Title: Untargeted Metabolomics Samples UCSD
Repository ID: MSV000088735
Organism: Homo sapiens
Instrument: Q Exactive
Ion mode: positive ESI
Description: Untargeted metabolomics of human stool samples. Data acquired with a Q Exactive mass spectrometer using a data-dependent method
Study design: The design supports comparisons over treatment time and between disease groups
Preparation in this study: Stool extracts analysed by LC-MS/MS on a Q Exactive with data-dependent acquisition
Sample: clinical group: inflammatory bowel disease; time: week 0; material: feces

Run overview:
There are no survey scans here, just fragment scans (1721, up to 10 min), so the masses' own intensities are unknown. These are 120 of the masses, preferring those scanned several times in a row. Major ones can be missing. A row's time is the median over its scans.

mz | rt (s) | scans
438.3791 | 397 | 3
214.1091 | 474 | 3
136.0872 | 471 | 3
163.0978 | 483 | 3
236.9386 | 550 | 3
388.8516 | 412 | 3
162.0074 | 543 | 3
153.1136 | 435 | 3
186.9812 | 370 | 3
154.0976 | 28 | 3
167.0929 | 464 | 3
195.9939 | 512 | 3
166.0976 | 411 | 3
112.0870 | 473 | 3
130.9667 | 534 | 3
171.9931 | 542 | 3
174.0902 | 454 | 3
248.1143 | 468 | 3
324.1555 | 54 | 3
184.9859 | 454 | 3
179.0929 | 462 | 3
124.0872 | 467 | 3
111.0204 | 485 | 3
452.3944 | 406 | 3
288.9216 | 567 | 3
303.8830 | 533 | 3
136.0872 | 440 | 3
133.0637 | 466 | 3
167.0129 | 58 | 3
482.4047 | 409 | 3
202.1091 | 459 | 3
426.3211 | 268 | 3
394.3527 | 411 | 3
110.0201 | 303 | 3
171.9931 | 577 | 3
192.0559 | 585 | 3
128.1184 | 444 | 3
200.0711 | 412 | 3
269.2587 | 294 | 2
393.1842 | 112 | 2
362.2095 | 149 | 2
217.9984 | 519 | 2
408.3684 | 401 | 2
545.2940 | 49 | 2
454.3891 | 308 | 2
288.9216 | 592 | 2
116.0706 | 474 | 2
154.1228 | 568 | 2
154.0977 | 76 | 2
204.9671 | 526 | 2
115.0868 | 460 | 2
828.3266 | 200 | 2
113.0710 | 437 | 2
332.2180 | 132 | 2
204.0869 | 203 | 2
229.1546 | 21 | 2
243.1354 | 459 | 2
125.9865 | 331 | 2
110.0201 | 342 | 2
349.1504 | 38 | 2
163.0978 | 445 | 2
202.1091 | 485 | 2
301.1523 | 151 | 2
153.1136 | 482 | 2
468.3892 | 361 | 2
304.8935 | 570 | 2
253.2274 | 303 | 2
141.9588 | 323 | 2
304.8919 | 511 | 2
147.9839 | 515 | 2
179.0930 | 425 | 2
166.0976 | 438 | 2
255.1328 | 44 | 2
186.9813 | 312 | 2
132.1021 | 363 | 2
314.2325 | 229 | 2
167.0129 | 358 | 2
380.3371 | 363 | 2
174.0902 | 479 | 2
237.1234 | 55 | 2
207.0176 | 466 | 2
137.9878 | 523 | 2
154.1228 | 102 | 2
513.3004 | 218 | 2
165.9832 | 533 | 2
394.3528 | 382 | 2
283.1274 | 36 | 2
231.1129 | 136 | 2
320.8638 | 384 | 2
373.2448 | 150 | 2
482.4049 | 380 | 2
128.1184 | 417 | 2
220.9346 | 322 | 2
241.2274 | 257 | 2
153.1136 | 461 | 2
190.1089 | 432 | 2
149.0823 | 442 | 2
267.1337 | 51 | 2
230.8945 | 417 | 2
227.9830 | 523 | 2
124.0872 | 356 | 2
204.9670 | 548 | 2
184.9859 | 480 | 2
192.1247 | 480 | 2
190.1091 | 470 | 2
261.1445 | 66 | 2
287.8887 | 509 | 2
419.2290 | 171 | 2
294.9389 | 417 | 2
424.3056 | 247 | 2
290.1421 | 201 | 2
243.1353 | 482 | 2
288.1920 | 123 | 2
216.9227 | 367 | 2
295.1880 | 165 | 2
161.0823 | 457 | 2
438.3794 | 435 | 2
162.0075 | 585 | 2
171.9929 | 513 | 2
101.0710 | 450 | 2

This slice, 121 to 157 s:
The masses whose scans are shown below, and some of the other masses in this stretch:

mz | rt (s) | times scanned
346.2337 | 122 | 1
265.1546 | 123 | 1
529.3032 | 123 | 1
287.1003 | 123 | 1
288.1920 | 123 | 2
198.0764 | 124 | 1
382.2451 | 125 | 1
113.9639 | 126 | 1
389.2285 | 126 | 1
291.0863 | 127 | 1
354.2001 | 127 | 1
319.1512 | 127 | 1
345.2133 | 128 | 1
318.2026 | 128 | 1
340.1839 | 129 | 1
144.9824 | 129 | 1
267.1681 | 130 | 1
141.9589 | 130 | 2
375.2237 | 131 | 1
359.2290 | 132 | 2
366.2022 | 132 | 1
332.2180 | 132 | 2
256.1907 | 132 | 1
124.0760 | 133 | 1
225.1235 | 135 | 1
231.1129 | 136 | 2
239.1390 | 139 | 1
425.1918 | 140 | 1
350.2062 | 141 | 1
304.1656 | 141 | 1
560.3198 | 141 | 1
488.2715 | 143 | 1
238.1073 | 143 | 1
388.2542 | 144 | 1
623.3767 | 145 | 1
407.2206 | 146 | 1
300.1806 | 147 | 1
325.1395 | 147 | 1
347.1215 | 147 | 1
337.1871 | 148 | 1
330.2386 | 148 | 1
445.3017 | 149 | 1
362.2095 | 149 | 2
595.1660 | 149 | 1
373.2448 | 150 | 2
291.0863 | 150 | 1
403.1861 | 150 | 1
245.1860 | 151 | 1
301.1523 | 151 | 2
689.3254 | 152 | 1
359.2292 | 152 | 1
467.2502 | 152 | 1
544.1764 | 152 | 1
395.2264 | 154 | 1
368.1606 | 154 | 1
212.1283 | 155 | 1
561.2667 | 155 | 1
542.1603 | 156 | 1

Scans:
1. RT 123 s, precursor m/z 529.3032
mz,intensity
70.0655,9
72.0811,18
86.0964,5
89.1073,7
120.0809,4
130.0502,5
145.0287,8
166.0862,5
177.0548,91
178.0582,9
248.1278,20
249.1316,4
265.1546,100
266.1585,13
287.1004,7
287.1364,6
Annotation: Ion formula C28H41N4O6+; adduct and structure open. Estimated probability 0.99.
Assigned peaks: 70.0655 C4H8N+; 72.0811 C4H10N+; 86.0964 C5H12N+; 89.1073 C4H13N2+; 120.0809 C8H10N+; 130.0502 C5H8NO3+; 145.0287 C9H5O2+; 166.0862 C9H12NO2+; 177.0548 C10H9O3+; 248.1278 C14H18NO3+; 265.1546 C14H21N2O3+

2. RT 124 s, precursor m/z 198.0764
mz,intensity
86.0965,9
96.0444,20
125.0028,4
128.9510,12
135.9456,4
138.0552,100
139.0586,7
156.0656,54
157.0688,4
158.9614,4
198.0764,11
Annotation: C9H12NO4+; most likely C9H11NO4 as [M+H]+. No structure assigned. Estimated probability 0.84.
Assigned peaks: 96.0444 C5H6NO+; 138.0552 C7H8NO2+ (loss of C2H4O2); 156.0656 C7H10NO3+ (loss of C2H2O); 198.0764 precursor

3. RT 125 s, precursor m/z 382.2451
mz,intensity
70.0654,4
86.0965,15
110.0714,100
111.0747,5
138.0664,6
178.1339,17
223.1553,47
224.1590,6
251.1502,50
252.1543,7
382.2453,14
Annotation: C18H32N5O4+; most likely C18H31N5O4 as [M+H]+. No structure assigned. Estimated probability 1.00.
Assigned peaks: 70.0654 C4H8N+; 86.0965 C5H12N+; 110.0714 C5H8N3+; 138.0664 C6H8N3O+; 178.1339 C10H16N3+; 223.1553 C11H19N4O+; 251.1502 C12H19N4O2+; 382.2453 precursor
Structure candidates for C18H31N5O4 [M+H]+, most likely first: CC(C)CC(NC(=O)C(CC(C)C)NC(=O)C(N)Cc1cnc[nH]1)C(=O)O: 16%; CCC(C)C(NC(=O)C(CC(C)C)NC(=O)C(N)Cc1cnc[nH]1)C(=O)O: 8%; CCC(C)C(NC(=O)C(NC(=O)C(N)Cc1cnc[nH]1)C(C)CC)C(=O)O: 8%; CCC(C)C(NC(=O)C(N)Cc1cnc[nH]1)C(=O)NC(CC(C)C)C(=O)O: 6%; none of these: 62%

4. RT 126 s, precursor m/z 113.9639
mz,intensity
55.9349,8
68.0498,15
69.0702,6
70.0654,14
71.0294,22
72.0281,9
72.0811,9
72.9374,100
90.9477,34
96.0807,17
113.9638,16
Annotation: Likely iron adduct ion: FeC2H4NO+. Estimated probability 0.97.

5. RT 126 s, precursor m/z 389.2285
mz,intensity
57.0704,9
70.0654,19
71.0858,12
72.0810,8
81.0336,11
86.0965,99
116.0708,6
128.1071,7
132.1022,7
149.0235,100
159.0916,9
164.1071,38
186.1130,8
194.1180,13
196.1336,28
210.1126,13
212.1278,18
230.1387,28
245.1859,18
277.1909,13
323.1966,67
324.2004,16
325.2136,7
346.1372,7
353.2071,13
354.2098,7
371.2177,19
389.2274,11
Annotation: Tentative composition C18H33N2O7+. Estimated probability 0.70.
Assigned peaks: 57.0704 C4H9+; 70.0654 C4H8N+; 71.0858 C5H11+; 72.0810 C4H10N+; 81.0336 C5H5O+; 86.0965 C5H12N+; 116.0708 C5H10NO2+; 128.1071 C7H14NO+; 132.1022 C6H14NO2+; 149.0235 C8H5O3+; 159.0916 C10H11N2+; 164.1071 C10H14NO+; 186.1130 C9H16NO3+; 194.1180 C11H16NO2+; 196.1336 C11H18NO2+; 210.1126 C11H16NO3+; 212.1278 C11H18NO3+; 230.1387 C11H20NO4+; 245.1859 C12H25N2O3+; 277.1909 C16H25N2O2+; 323.1966 C17H27N2O4+; 353.2071 C18H29N2O5+ (loss of 2 H2O); 371.2177 C18H31N2O6+ (loss of H2O); 389.2274 precursor

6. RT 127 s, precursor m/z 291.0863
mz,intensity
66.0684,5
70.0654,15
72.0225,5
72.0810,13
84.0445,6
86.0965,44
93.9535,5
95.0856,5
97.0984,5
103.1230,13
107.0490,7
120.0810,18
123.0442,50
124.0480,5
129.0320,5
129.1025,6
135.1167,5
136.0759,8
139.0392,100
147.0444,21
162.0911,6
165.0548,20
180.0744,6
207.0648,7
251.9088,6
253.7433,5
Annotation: Small ions: 139.0392 C7H7O3+, 136.0759 C8H10NO+, 129.1025 C6H13N2O+, 123.0442 C7H7O2+, 120.0810 C8H10N+, 107.0490 C7H7O+, 103.1230 C5H15N2+, 95.0856 C7H11+, 86.0965 C5H12N+, 84.0445 C4H6NO+, 72.0810 C4H10N+, 70.0654 C4H8N+. Possible markers: 120.0810 (phenylalanine immonium), 86.0965 (leucine or isoleucine immonium), 70.0654 (proline immonium).

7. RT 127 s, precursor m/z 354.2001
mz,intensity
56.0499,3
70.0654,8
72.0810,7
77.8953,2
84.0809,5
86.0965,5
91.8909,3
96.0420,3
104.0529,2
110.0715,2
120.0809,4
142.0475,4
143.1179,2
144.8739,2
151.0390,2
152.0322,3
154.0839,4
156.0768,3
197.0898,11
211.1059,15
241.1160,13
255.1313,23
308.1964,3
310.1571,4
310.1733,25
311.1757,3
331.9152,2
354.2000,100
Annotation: C15H29N3NaO5+; most likely C15H29N3O5 as [M+Na]+. No structure assigned. A better scan would help confirm this. Estimated probability 0.92.
Assigned peaks: 56.0499 C3H6N+; 70.0654 C4H8N+; 72.0810 C4H10N+; 84.0809 C5H10N+; 86.0965 C5H12N+; 96.0420 C3H7NNaO+; 110.0715 C5H8N3+; 120.0809 C8H10N+; 142.0475 C4H9NNaO3+; 143.1179 C7H15N2O+; 151.0390 C8H7O3+; 152.0322 C5H7NNaO3+; 154.0839 C6H13NNaO2+; 156.0768 C6H10N3O2+; 197.0898 C7H14N2NaO3+; 211.1059 C8H16N2NaO3+; 241.1160 C9H18N2NaO4+; 255.1313 C10H20N2NaO4+ (loss of C5H9NO); 310.1733 C13H25N3NaO4+ (loss of C2H4O); 354.2000 precursor

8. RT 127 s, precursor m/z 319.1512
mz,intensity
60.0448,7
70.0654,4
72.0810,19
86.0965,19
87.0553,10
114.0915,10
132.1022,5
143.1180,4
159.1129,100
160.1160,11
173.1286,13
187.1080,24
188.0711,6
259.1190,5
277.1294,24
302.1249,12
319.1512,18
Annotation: Tentative composition C14H19N6O3+. A better scan would help confirm this. Estimated probability 0.75.
Assigned peaks: 60.0448 C2H6NO+; 70.0654 C4H8N+; 72.0810 C4H10N+; 86.0965 C5H12N+; 87.0553 C3H7N2O+; 114.0915 C6H12NO+; 132.1022 C6H14NO2+; 143.1180 C7H15N2O+; 159.1129 C7H15N2O2+; 187.1080 C8H15N2O3+; 188.0711 C11H10NO2+; 259.1190 C13H15N4O2+ (loss of CH4N2O); 277.1294 C13H17N4O3+ (loss of CH2N2); 302.1249 C14H16N5O3+ (loss of NH3); 319.1512 precursor

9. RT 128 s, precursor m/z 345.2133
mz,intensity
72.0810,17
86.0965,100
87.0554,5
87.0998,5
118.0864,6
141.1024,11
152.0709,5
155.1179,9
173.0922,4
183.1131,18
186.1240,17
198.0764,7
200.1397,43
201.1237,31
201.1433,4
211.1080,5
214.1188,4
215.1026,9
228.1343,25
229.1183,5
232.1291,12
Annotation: Tentatively Ile-Asn-Val, CCC(C)C(N)C(=O)NC(CC(N)=O)C(=O)NC(C(=O)O)C(C)C or a related isomer (C15H28N4O5, [M+H]+). Estimated probability 0.52.
Assigned peaks: 72.0810 C4H10N+; 86.0965 C5H12N+; 87.0554 C3H7N2O+; 118.0864 C5H12NO2+; 141.1024 C7H13N2O+; 152.0709 C8H10NO2+; 155.1179 C8H15N2O+; 173.0922 C7H13N2O3+; 183.1131 C9H15N2O2+; 186.1240 C8H16N3O2+; 198.0764 C9H12NO4+; 200.1397 C9H18N3O2+; 201.1237 C9H17N2O3+; 211.1080 C10H15N2O3+; 214.1188 C9H16N3O3+; 215.1026 C9H15N2O4+; 228.1343 C10H18N3O3+; 229.1183 C10H17N2O4+; 232.1291 C9H18N3O4+
Structure candidates for C15H28N4O5 [M+H]+, most likely first: Ile-Asn-Val, CCC(C)C(N)C(=O)NC(CC(N)=O)C(=O)NC(C(=O)O)C(C)C: 38%; Leu-Asn-Val, CC(C)CC(N)C(=O)NC(CC(N)=O)C(=O)NC(C(=O)O)C(C)C: 7%; none of these: 55%

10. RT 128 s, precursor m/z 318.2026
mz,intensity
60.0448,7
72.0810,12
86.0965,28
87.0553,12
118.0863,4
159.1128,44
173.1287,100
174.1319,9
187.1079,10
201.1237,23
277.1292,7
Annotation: C14H28N3O5+; most likely C14H27N3O5 as [M+H]+. No structure assigned. Estimated probability 0.98.
Assigned peaks: 60.0448 C2H6NO+; 72.0810 C4H10N+; 86.0965 C5H12N+; 87.0553 C3H7N2O+; 118.0863 C5H12NO2+; 159.1128 C7H15N2O2+; 173.1287 C8H17N2O2+; 187.1079 C8H15N2O3+; 201.1237 C9H17N2O3+
Structure candidates for C14H27N3O5 [M+H]+, most likely first: Ser-Val-Ile, CCC(C)C(NC(=O)C(NC(=O)C(N)CO)C(C)C)C(=O)O: 20%; Ser-Val-Leu, CC(C)CC(NC(=O)C(NC(=O)C(N)CO)C(C)C)C(=O)O: 15%; Ser-Leu-Val, CC(C)CC(NC(=O)C(N)CO)C(=O)NC(C(=O)O)C(C)C: 7%; none of these: 58%

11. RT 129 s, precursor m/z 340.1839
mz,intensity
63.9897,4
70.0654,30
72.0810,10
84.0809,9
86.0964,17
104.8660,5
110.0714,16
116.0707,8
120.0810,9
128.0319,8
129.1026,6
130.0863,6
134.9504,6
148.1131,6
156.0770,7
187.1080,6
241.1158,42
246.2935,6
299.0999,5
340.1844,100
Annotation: Elutes with scan 10, and together they fit one molecule, C14H27N3O5, as [M+H]+ there and [M+Na]+ here. So this ion is probably C14H27N3NaO5+.
Assigned peaks: 70.0654 C4H8N+; 72.0810 C4H10N+; 84.0809 C5H10N+; 86.0964 C5H12N+; 110.0714 C5H8N3+; 116.0707 C5H10NO2+; 120.0810 C8H10N+; 128.0319 C3H7NNaO3+; 129.1026 C6H13N2O+; 130.0863 C6H12NO2+; 148.1131 C10H14N+; 156.0770 C6H10N3O2+; 187.1080 C8H15N2O3+; 241.1158 C9H18N2NaO4+ (loss of C5H9NO); 340.1844 precursor

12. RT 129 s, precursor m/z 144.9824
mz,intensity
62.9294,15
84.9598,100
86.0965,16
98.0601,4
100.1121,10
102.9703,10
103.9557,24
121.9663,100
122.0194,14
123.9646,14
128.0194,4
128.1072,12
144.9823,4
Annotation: Likely inorganic or metal-containing ion. Estimated probability 0.80.

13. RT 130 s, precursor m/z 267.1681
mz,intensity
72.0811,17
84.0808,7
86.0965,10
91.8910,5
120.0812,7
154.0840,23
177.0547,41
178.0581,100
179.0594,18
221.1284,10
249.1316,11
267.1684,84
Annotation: Ion formula C12H24N2NaO3+; adduct and structure open. A better scan would help confirm this.

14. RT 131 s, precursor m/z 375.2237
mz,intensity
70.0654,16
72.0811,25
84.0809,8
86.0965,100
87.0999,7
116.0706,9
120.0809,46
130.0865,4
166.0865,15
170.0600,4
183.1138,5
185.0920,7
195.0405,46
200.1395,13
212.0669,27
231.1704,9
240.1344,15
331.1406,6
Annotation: Tentative composition C16H31N4O6+. This ion alone may not settle the call. Estimated probability 0.73.
Assigned peaks: 70.0654 C4H8N+; 72.0811 C4H10N+; 84.0809 C5H10N+; 86.0965 C5H12N+; 116.0706 C5H10NO2+; 120.0809 C8H10N+; 130.0865 C6H12NO2+; 166.0865 C9H12NO2+; 170.0600 C11H8NO+; 183.1138 C9H15N2O2+; 185.0920 C8H13N2O3+; 195.0405 C8H7N2O4+; 200.1395 C9H18N3O2+; 231.1704 C11H23N2O3+; 240.1344 C11H18N3O3+

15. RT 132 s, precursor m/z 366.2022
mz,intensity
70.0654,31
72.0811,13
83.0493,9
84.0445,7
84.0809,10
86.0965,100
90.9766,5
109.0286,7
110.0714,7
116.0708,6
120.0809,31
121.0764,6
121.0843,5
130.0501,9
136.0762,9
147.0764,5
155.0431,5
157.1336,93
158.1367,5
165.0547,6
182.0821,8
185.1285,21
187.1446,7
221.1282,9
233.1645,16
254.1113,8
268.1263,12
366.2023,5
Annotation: C18H28N3O5+; most likely C18H27N3O5 as [M+H]+. No structure assigned. Estimated probability 0.96.
Assigned peaks: 70.0654 C4H8N+; 72.0811 C4H10N+; 83.0493 C5H7O+; 84.0445 C4H6NO+; 84.0809 C5H10N+; 86.0965 C5H12N+; 109.0286 C6H5O2+; 110.0714 C5H8N3+; 116.0708 C5H10NO2+; 120.0809 C8H10N+; 121.0764 C7H9N2+; 130.0501 C5H8NO3+; 136.0762 C8H10NO+; 147.0764 C5H11N2O3+; 157.1336 C8H17N2O+; 165.0547 C9H9O3+; 182.0821 C9H12NO3+; 185.1285 C9H17N2O2+; 187.1446 C9H19N2O2+; 221.1282 C12H17N2O2+; 233.1645 C14H21N2O+; 366.2023 precursor
Structure candidates for C18H27N3O5 [M+H]+, most likely first: Ile-Ala-Tyr, CCC(C)C(N)C(=O)NC(C)C(=O)NC(Cc1ccc(O)cc1)C(=O)O: 17%; Ala-Ile-Tyr, CCC(C)C(NC(=O)C(C)N)C(=O)NC(Cc1ccc(O)cc1)C(=O)O: 10%; Leu-Ala-Tyr, CC(C)CC(N)C(=O)NC(C)C(=O)NC(Cc1ccc(O)cc1)C(=O)O: 6%; none of these: 67%

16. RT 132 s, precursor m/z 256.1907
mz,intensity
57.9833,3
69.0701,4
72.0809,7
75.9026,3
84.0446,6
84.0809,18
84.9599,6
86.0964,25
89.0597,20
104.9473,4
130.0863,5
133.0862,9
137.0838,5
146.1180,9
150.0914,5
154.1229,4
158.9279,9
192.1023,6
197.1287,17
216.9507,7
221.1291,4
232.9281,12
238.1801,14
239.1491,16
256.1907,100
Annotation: Tentative composition C14H26NO3+. Estimated probability 0.77.
Assigned peaks: 69.0701 C5H9+; 72.0809 C4H10N+; 84.0446 C4H6NO+; 84.0809 C5H10N+; 86.0964 C5H12N+; 130.0863 C6H12NO2+; 137.0838 C8H11NO+•; 146.1180 C7H16NO2+; 154.1229 C9H16NO+; 238.1801 C14H24NO2+ (loss of H2O); 256.1907 precursor

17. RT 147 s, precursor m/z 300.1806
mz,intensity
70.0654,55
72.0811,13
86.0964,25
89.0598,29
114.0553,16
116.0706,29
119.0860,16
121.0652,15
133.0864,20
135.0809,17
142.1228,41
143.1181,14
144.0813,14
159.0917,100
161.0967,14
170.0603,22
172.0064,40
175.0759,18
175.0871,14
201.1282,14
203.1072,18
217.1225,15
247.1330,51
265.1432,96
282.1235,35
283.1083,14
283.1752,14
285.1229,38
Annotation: Ion formula C15H26NO5+; adduct and structure open. Estimated probability 0.98.
Assigned peaks: 89.0598 C4H9O2+; 119.0860 C9H11+; 121.0652 C8H9O+; 133.0864 C6H13O3+; 135.0809 C9H11O+; 201.1282 C14H17O+; 203.1072 C13H15O2+; 217.1225 C14H17O2+; 247.1330 C15H19O3+ (loss of 2 H2O + NH3); 265.1432 C15H21O4+ (loss of H2O + NH3)

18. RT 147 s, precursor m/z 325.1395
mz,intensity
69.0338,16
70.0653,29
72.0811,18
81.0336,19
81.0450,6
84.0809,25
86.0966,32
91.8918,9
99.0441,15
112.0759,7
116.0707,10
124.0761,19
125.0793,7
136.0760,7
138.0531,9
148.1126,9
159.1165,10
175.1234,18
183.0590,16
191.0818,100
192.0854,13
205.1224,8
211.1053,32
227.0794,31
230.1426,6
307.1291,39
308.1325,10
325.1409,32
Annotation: C15H21N2O6+; most likely C15H20N2O6 as [M+H]+. No structure assigned. Estimated probability 0.80.
Assigned peaks: 69.0338 C4H5O+; 70.0653 C4H8N+; 72.0811 C4H10N+; 81.0336 C5H5O+; 81.0450 C4H5N2+; 84.0809 C5H10N+; 86.0966 C5H12N+; 99.0441 C5H7O2+; 112.0759 C6H10NO+; 116.0707 C5H10NO2+; 124.0761 C7H10NO+; 136.0760 C8H10NO+; 148.1126 C10H14N+; 159.1165 C12H15+; 175.1234 C11H15N2+; 191.0818 C10H11N2O2+; 205.1224 C13H17O2+; 227.0794 C10H13NO5+•; 307.1291 C15H19N2O5+ (loss of H2O); 325.1409 precursor
Structure candidates for C15H20N2O6 [M+H]+, most likely first: Quinoxalinedione + 2Methyl +, Cc1cc2[nH]c(=O)c(=O)n(CC(O)C(O)C(O)CO)c2cc1C: 23%; Cc1cc2[nH]c(=O)c(=O)n(C(O)C(O)C(O)CCO)c2cc1C (in silico): 4%; none of these: 73%

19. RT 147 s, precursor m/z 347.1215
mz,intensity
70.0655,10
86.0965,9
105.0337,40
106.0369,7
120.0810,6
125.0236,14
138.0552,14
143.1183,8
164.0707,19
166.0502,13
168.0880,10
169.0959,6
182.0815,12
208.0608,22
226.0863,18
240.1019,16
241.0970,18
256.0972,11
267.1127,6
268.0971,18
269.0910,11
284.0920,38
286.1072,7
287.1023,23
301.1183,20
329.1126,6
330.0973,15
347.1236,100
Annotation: Comes out with scan 18, and together they fit one molecule, C15H20N2O6, as [M+H]+ there and [M+Na]+ here. Likely Quinoxalinedione + 2Methyl +, Cc1cc2[nH]c(=O)c(=O)n(CC(O)C(O)C(O)CO)c2cc1C (C15H20N2O6, [M+Na]+). This ion alone may not settle the call. Estimated probability 0.77.
Assigned peaks: 70.0655 C4H8N+; 86.0965 C5H12N+; 105.0337 C7H5O+; 120.0810 C8H10N+; 125.0236 C6H5O3+; 138.0552 C7H8NO2+; 143.1183 C7H15N2O+; 164.0707 C9H10NO2+; 166.0502 C8H8NO3+; 169.0959 C6H14N2NaO2+; 182.0815 C9H12NO3+; 208.0608 C10H10NO4+; 226.0863 C14H12NO2+; 241.0970 C14H13N2O2+; 256.0972 C15H14NO3+; 287.1023 C15H15N2O4+; 347.1236 precursor

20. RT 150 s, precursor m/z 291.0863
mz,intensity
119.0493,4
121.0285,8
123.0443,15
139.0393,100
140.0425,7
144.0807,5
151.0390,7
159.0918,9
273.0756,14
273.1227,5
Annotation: C15H15O6+; most likely C15H14O6 as [M+H]+. No structure assigned. Estimated probability 0.73.
Assigned peaks: 119.0493 C8H7O+; 121.0285 C7H5O2+; 123.0443 C7H7O2+; 139.0393 C7H7O3+; 151.0390 C8H7O3+; 273.0756 C15H13O5+ (loss of H2O)
Structure candidates for C15H14O6 [M+H]+, most likely first: epicatechin, Oc1cc(O)c2c(c1)OC(c1ccc(O)c(O)c1)C(O)C2: 10%; Robinetinidol, Oc1ccc2c(c1)OC(c1cc(O)c(O)c(O)c1)C(O)C2: 3%; none of these: 87%

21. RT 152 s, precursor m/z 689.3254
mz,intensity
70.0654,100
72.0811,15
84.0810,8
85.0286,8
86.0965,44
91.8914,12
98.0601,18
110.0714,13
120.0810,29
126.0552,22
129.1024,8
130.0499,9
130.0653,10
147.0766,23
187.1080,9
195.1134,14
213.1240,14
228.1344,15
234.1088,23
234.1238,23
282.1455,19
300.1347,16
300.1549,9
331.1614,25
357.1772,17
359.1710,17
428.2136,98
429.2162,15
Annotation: C31H45N8O10+; most likely C31H44N8O10 as [M+H]+. No structure assigned. Estimated probability 0.93.
Assigned peaks: 70.0654 C4H8N+; 72.0811 C4H10N+; 84.0810 C5H10N+; 85.0286 C4H5O2+; 86.0965 C5H12N+; 98.0601 C5H8NO+; 110.0714 C5H8N3+; 120.0810 C8H10N+; 126.0552 C6H8NO2+; 129.1024 C6H13N2O+; 130.0499 C5H8NO3+; 130.0653 C9H8N+; 147.0766 C5H11N2O3+; 187.1080 C8H15N2O3+; 195.1134 C10H15N2O2+; 213.1240 C10H17N2O3+; 228.1344 C10H18N3O3+; 234.1088 C8H16N3O5+; 234.1238 C12H16N3O2+; 300.1347 C16H18N3O3+; 300.1549 C13H22N3O5+; 331.1614 C13H23N4O6+; 357.1772 C15H25N4O6+; 428.2136 C18H30N5O7+

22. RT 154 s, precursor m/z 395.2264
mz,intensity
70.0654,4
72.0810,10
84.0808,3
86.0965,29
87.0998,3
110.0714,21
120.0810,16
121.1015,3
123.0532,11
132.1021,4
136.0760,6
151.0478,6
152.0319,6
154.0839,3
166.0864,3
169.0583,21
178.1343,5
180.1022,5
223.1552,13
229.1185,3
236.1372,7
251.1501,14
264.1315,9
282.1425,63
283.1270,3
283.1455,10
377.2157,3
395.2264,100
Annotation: C17H32N4NaO5+; most likely C17H32N4O5 as [M+Na]+. No structure assigned. Estimated probability 0.96.
Assigned peaks: 70.0654 C4H8N+; 72.0810 C4H10N+; 84.0808 C5H10N+; 86.0965 C5H12N+; 110.0714 C5H8N3+; 120.0810 C8H10N+; 121.1015 C9H13+; 123.0532 C4H8N2NaO+; 132.1021 C6H14NO2+; 136.0760 C8H10NO+; 151.0478 C5H8N2NaO2+; 152.0319 C5H7NNaO3+; 154.0839 C6H13NNaO2+; 166.0864 C9H12NO2+; 169.0583 C5H10N2NaO3+; 178.1343 C10H16N3+; 180.1022 C10H14NO2+; 229.1185 C10H17N2O4+; 236.1372 C10H19N3NaO2+; 251.1501 C12H19N4O2+; 264.1315 C11H19N3NaO3+; 282.1425 C11H21N3NaO4+; 283.1270 C11H20N2NaO5+; 377.2157 C17H30N4NaO4+ (loss of H2O); 395.2264 precursor

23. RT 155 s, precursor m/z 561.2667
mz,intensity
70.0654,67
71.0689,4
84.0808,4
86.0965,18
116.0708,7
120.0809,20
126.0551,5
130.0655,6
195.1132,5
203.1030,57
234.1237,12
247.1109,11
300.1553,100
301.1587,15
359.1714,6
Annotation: C26H37N6O8+; most likely C26H36N6O8 as [M+H]+. No structure assigned. Estimated probability 0.98. Class: Polypeptides.
Assigned peaks: 70.0654 C4H8N+; 84.0808 C5H10N+; 86.0965 C5H12N+; 116.0708 C5H10NO2+; 120.0809 C8H10N+; 126.0551 C6H8NO2+; 130.0655 C9H8N+; 195.1132 C10H15N2O2+; 203.1030 C8H15N2O4+; 234.1237 C12H16N3O2+; 247.1109 C16H13N3+•; 300.1553 C13H22N3O5+
Structure candidates for C26H36N6O8 [M+H]+, most likely first: NC(=O)CC(N)C(=O)NC(Cc1ccccc1)C(=O)N1CCCC1C(=O)N1CCCC1C(=O)NC(CO)C(=O)O (in silico): 22%; none of these: 78%

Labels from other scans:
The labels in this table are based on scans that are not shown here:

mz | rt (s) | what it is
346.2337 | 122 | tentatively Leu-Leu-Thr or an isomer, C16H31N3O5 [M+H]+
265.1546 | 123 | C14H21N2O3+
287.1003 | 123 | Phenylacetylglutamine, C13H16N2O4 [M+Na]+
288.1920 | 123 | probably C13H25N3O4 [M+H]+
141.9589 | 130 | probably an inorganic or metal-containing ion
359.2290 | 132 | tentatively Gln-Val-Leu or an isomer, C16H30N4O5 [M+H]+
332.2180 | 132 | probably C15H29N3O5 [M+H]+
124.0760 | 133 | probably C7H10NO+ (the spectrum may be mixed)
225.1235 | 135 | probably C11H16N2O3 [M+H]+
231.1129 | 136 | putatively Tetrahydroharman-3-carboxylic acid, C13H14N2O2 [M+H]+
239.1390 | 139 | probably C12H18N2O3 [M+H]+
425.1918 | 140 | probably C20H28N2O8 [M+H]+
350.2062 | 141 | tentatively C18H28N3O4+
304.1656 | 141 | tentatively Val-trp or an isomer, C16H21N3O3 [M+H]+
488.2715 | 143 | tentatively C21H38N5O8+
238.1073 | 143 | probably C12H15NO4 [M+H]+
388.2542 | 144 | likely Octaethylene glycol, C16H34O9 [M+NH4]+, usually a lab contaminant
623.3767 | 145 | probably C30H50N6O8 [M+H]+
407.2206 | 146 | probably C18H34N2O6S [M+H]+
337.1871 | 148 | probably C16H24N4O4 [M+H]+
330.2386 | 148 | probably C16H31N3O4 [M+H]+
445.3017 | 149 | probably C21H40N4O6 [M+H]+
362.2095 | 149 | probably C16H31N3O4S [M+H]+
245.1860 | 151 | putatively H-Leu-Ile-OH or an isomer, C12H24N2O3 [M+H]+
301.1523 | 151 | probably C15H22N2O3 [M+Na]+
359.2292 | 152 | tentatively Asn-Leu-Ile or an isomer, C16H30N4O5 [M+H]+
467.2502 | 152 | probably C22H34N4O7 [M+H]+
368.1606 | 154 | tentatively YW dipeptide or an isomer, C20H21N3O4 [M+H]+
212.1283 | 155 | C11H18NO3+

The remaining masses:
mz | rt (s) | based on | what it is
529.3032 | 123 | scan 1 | C28H41N4O6+
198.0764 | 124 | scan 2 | probably C9H11NO4 [M+H]+
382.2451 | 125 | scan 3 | probably C18H31N5O4 [M+H]+
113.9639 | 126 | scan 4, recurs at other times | probably an iron adduct ion (perhaps background, or a peak's tail)
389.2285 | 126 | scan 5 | tentatively C18H33N2O7+
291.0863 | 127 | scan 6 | unassigned
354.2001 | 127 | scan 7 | probably C15H29N3O5 [M+Na]+
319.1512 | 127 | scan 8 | tentatively C14H19N6O3+
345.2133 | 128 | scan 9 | tentatively Ile-Asn-Val or an isomer, C15H28N4O5 [M+H]+
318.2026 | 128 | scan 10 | probably C14H27N3O5 [M+H]+
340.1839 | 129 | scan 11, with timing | probably [M+Na]+ of the molecule that gives 318.2026 (C14H27N3O5)
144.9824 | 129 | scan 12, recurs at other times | probably an inorganic or metal-containing ion (perhaps background, or a peak's tail)
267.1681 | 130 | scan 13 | probably C12H24N2NaO3+
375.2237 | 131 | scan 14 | tentatively C16H31N4O6+
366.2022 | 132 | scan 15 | probably C18H27N3O5 [M+H]+
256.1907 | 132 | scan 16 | tentatively C14H26NO3+
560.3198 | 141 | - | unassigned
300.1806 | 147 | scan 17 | C15H26NO5+
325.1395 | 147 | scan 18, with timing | probably [M+H]+ of the molecule that gives 347.1215 (likely Quinoxalinedione + 2Methyl +)
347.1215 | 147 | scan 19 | likely Quinoxalinedione + 2Methyl +, C15H20N2O6 [M+Na]+
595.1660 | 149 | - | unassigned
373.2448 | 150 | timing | probably [M+H]+ of the molecule that gives 395.2264 (C17H32N4O5)
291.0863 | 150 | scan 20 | probably C15H14O6 [M+H]+
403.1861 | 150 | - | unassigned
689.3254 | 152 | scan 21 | probably C31H44N8O10 [M+H]+
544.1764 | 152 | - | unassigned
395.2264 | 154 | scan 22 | probably C17H32N4O5 [M+Na]+
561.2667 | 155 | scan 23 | probably C26H36N6O8 [M+H]+
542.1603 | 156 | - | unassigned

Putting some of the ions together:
- At 128 s, 2 masses probably come from one molecule, C14H27N3O5: 318.2026 [M+H]+ and 340.1839 [M+Na]+.
- At 147 s, 2 masses probably come from one molecule, likely Quinoxalinedione + 2Methyl + (C15H20N2O6): 347.1215 [M+Na]+ and 325.1395 [M+H]+.
- At 154 s, 2 masses probably come from one molecule, C17H32N4O5: 395.2264 [M+Na]+ and 373.2448 [M+H]+.